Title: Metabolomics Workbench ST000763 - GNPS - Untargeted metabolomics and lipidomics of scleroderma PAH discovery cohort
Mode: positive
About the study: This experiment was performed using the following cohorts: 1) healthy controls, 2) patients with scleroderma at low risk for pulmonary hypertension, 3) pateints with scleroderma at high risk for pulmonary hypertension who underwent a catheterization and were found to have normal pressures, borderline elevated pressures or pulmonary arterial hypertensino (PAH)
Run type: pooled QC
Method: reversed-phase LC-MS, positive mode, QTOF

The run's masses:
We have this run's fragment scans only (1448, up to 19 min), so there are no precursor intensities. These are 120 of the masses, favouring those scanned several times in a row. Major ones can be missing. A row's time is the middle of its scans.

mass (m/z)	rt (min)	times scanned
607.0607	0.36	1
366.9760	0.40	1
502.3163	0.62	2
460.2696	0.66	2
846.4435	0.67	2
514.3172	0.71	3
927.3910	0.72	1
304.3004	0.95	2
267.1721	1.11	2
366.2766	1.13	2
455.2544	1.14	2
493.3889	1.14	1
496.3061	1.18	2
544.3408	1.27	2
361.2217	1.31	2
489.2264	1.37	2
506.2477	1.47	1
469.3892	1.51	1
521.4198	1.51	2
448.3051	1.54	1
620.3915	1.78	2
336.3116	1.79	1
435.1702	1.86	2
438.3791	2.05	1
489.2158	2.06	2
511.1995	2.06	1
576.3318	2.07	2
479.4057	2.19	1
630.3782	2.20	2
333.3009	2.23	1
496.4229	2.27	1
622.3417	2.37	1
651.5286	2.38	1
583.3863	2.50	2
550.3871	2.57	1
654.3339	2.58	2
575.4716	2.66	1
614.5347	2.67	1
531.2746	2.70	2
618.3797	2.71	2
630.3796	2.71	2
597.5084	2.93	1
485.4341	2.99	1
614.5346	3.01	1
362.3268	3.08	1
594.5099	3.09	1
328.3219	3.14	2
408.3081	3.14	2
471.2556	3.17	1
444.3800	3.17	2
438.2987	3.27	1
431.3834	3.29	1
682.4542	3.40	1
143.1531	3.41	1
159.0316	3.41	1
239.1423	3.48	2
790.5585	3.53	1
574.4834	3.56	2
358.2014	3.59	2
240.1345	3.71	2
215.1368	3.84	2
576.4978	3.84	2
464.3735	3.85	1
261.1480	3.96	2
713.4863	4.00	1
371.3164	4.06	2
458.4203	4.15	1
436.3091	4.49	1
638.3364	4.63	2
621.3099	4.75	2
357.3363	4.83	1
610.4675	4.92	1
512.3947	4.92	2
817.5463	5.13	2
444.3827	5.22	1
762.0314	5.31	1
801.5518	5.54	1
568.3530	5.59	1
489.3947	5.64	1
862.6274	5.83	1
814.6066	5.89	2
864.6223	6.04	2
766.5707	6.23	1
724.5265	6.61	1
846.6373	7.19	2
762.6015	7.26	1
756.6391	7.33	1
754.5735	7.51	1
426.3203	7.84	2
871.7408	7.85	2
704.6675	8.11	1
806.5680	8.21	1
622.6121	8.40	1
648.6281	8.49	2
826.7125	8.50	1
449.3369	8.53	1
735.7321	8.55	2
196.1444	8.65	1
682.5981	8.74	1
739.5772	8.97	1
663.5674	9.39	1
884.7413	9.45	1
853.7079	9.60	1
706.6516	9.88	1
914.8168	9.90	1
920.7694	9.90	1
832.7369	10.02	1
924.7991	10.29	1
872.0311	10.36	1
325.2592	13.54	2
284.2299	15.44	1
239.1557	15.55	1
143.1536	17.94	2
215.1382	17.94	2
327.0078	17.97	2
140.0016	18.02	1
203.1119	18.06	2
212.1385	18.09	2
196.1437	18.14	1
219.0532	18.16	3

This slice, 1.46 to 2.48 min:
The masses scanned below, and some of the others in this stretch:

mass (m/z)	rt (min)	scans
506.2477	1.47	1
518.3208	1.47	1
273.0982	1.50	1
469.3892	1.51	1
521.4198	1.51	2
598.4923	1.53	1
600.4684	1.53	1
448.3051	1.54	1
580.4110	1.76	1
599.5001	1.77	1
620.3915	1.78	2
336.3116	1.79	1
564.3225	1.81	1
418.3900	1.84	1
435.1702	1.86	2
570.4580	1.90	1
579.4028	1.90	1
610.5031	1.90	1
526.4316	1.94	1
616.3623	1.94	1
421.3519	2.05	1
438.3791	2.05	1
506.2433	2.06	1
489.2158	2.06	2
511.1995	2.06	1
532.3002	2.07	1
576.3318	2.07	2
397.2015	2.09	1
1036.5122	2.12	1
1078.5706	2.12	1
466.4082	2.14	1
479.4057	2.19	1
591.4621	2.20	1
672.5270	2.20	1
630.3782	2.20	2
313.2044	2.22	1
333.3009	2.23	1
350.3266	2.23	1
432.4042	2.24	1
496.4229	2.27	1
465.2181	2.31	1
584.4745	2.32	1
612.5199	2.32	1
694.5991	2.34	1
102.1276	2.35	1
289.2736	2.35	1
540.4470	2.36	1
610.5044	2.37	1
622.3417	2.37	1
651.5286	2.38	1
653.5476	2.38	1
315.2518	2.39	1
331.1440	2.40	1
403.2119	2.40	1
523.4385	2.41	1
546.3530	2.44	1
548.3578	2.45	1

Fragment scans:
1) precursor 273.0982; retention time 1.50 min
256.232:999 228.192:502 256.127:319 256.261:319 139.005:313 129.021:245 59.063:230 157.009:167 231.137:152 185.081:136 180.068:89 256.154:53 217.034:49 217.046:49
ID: Tentative composition C12H17O7+. This scan alone may not settle the call.

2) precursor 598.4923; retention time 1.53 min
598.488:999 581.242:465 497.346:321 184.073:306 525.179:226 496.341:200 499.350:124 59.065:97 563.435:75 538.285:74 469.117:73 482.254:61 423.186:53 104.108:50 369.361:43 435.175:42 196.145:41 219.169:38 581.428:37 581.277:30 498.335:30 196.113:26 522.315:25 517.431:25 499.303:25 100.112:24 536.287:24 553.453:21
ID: Fragments with one fitting formula: 104.108 C5H14NO+, 100.112 C6H14N+. No confident formula. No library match.

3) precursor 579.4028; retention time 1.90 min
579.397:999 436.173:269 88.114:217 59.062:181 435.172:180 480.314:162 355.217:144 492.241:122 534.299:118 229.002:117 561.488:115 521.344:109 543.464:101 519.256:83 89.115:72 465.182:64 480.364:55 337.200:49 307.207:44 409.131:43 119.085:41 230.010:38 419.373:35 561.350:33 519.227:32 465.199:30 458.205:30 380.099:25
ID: Tentative composition C32H60KO6+. This ion alone may not settle the call.

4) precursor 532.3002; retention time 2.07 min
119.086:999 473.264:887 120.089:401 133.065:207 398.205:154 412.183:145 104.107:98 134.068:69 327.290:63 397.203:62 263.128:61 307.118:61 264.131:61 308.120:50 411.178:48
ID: Fragments with one fitting formula: 119.086 C9H11+, 104.107 C5H14NO+. No confident formula. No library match.

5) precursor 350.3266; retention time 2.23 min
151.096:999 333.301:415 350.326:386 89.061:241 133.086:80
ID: [M+NH4]+ of C19H40O4; a weak lead is 2-[2-(2-tridecoxyethoxy)ethoxy]ethanol, CCCCCCCCCCCCCOCCOCCOCCO or something close to it. Class: Organooxygen compounds.
Peak assignments: 151.096 = C6H15O4+ loss of C13H29N; 333.301 = C19H41O4+ loss of NH3; 350.326 = C19H44NO4+ (precursor)

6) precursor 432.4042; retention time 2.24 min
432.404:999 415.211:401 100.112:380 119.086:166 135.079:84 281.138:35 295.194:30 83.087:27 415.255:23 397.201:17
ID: Tentative composition C25H54NO4+.
Peak assignments: 100.112 = C6H14N+; 119.086 = C9H11+; 135.079 = C9H11O+; 432.404 = C25H54NO4+ (precursor)

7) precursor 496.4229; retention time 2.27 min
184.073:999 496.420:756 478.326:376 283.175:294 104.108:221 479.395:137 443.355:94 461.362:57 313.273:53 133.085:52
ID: Neutral losses: NH3 to 479.395. Fragments with one fitting formula: 104.108 C5H14NO+. Often a marker: 104.108 (choline); isomers are possible. No confident formula. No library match.

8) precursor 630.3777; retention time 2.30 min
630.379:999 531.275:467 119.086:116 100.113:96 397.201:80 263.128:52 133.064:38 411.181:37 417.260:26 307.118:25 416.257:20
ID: Fragments with one fitting formula: 119.086 C9H11+, 100.113 C6H14N+. Formula candidates: C39H52NO6+, score 0.36. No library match.

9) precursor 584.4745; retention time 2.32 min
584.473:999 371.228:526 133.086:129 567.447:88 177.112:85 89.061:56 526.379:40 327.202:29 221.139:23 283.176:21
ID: [M+NH4]+ of C30H62O9; a weak lead is CCCCCCCCCCCCCCOCCOCCOCCOCCOCCOCCOCCOCCO or something close to it. Class: Organooxygen compounds.
Candidates for C30H62O9 [M+NH4]+, with the chance of each: CCCCCCCCCCCCCCOCCOCCOCCOCCOCCOCCOCCOCCO 39%; CCCCCCCCCCCCC(C)OCCOCCOCCOCCOCCOCCOCCOCCO (in silico) 5%; none of these 56%
Peak assignments: 89.061 = C4H9O2+; 133.086 = C6H13O3+; 177.112 = C8H17O4+; 221.139 = C10H21O5+; 283.176 = C12H27O7+; 327.202 = C14H31O8+; 371.228 = C16H35O9+; 567.447 = C30H63O9+ loss of NH3; 584.473 = C30H66NO9+ (precursor)

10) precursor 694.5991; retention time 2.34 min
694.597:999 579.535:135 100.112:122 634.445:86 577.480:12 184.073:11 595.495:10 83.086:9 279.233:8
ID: Fragments with one fitting formula: 100.112 C6H14N+, 83.086 C6H11+. No confident formula. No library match.

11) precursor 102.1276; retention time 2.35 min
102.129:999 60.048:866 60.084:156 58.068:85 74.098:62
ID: Tentative composition C6H16N+.

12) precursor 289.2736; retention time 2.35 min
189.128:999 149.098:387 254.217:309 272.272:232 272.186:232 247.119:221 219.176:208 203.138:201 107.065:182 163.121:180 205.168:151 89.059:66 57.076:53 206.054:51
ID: Tentative composition C17H37O3+. This scan alone may not settle the call.

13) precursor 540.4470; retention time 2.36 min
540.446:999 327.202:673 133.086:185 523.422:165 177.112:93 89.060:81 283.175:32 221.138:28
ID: C28H62NO8+; most likely C28H58O8 as [M+NH4]+. No structure assigned.
Candidates for C28H58O8 [M+NH4]+, with the chance of each: CCCCCCCCCCCCCCOCCOCCOCCOCCOCCOCCOCCO 26%; CCCCCCCCCCCCC(C)OCCOCCOCCOCCOCCOCCOCCO (in silico) 6%; none of these 68%
Peak assignments: 283.175 = C12H27O7+; 327.202 = C14H31O8+; 523.422 = C28H59O8+ loss of NH3; 540.446 = C28H62NO8+ (precursor)

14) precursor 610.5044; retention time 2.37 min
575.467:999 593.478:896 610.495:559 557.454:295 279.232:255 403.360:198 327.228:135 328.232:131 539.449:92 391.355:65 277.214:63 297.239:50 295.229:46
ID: Neutral losses: NH3 to 593.478, H2O + NH3 to 575.467. No confident formula. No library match.

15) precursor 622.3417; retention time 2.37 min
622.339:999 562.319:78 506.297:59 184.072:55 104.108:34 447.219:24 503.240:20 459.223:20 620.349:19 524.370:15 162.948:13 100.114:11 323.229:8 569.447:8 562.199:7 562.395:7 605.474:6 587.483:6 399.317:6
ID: Neutral losses: C2H4O2 to 562.319. Fragments with one fitting formula: 104.108 C5H14NO+. Often a marker: 104.108 (choline); isomers are possible. No confident formula. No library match.

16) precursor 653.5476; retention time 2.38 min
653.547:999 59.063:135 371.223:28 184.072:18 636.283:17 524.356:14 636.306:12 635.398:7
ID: Tentative composition C38H73N2O6+. This ion alone may not settle the call.

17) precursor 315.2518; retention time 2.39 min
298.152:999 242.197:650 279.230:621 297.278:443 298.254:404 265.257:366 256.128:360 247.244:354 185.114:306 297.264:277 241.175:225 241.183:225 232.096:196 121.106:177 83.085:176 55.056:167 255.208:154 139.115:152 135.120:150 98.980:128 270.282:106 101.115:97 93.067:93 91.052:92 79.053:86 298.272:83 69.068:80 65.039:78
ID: Neutral losses: 2 H2O to 279.230. Fragments with one fitting formula: 83.085 C6H11+, 65.039 C5H5+. No confident formula. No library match.

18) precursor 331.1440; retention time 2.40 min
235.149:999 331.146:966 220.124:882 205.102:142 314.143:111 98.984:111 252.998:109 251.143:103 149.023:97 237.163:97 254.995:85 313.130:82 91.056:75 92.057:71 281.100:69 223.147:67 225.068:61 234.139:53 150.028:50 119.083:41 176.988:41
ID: Formula candidates: C19H24O3P+, score 0.12. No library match.

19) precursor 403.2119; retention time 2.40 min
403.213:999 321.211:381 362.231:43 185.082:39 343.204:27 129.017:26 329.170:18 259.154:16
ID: Tentative composition C23H31O6+. The call may need more than this one scan.

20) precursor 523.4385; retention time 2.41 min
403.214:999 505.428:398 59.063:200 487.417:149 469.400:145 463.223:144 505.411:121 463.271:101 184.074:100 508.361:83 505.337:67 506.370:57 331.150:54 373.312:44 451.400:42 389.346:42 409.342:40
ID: Tentative composition C32H59O5+. This scan alone may not settle the call.

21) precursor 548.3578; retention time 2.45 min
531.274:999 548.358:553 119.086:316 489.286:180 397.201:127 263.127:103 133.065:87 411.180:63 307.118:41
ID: Tentative composition C26H54NNaO7P+. What was isolated is the M+2 isotope of that ion.

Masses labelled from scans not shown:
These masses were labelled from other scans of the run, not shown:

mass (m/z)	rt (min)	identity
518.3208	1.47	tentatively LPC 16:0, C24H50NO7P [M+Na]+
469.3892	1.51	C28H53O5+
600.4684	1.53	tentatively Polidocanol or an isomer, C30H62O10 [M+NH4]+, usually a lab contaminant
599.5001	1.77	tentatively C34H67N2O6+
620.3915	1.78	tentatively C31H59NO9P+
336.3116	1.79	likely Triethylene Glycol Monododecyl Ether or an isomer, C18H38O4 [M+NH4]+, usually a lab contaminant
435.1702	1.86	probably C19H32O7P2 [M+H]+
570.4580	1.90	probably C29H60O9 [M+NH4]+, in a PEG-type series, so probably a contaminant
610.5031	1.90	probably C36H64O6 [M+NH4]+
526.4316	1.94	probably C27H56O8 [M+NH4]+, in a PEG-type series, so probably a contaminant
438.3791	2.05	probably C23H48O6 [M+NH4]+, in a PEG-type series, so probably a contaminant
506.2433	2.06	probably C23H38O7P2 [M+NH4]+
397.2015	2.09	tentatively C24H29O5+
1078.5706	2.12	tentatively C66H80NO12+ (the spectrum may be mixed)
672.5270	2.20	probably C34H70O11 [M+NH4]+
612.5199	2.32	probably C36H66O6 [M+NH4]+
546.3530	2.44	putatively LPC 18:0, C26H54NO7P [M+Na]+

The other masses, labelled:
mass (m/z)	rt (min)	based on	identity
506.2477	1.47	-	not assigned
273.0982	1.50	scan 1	tentatively C12H17O7+
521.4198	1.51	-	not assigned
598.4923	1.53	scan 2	not assigned
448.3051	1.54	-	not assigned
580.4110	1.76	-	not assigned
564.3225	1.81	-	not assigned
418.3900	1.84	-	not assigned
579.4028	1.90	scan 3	tentatively C32H60KO6+
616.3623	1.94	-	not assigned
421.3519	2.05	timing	probably [M+H]+ of the molecule that gives 438.3791 (C23H48O6), in a PEG-type series, so probably a contaminant
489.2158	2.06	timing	probably [M+H]+ of the molecule that gives 506.2433 (C23H38O7P2)
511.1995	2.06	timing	probably [M+Na]+ of the molecule that gives 506.2433 (C23H38O7P2)
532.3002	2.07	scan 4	not assigned
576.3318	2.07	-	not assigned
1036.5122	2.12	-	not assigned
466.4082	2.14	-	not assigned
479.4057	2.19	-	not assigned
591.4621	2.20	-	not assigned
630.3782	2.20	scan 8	not assigned
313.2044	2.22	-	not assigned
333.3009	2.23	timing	probably [M+H]+ of the molecule that gives 350.3266 (tentatively 2-[2-(2-tridecoxyethoxy)ethoxy]ethanol or an isomer), usually a lab contaminant
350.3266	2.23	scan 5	tentatively 2-[2-(2-tridecoxyethoxy)ethoxy]ethanol or an isomer, C19H40O4 [M+NH4]+, usually a lab contaminant
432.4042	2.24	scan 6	tentatively C25H54NO4+
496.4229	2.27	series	probably a PEG-type polymer or detergent, one of a series with steps of C2H4O
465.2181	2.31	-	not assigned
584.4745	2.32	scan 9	tentatively CCCCCCCCCCCCCCOCCOCCOCCOCCOCCOCCOCCOCCO or an isomer, C30H62O9 [M+NH4]+, usually a lab contaminant
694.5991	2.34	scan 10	not assigned
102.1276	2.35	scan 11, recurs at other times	tentatively C6H16N+ (perhaps background, or a peak's tail)
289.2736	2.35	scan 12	tentatively C17H37O3+
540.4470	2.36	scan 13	probably C28H58O8 [M+NH4]+, in a PEG-type series, so probably a contaminant
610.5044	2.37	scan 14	not assigned
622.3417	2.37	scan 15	not assigned
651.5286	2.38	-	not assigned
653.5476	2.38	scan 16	tentatively C38H73N2O6+
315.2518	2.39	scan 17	not assigned
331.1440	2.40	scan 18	not assigned
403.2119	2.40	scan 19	tentatively C23H31O6+
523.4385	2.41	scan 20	tentatively C32H59O5+
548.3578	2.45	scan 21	perhaps an isotope peak of C26H54NNaO7P+

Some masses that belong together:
- At 2.05 min, 2 masses probably come from one molecule, C23H48O6, in a PEG-type series, so probably a contaminant: 438.3791 [M+NH4]+ and 421.3519 [M+H]+.
- At 2.06 min, 3 masses probably come from one molecule, C23H38O7P2: 506.2433 [M+NH4]+, 489.2158 [M+H]+ and 511.1995 [M+Na]+.
- At 2.23 min, 2 masses probably come from one molecule, tentatively 2-[2-(2-tridecoxyethoxy)ethoxy]ethanol or an isomer (C19H40O4), usually a lab contaminant: 350.3266 [M+NH4]+ and 333.3009 [M+H]+.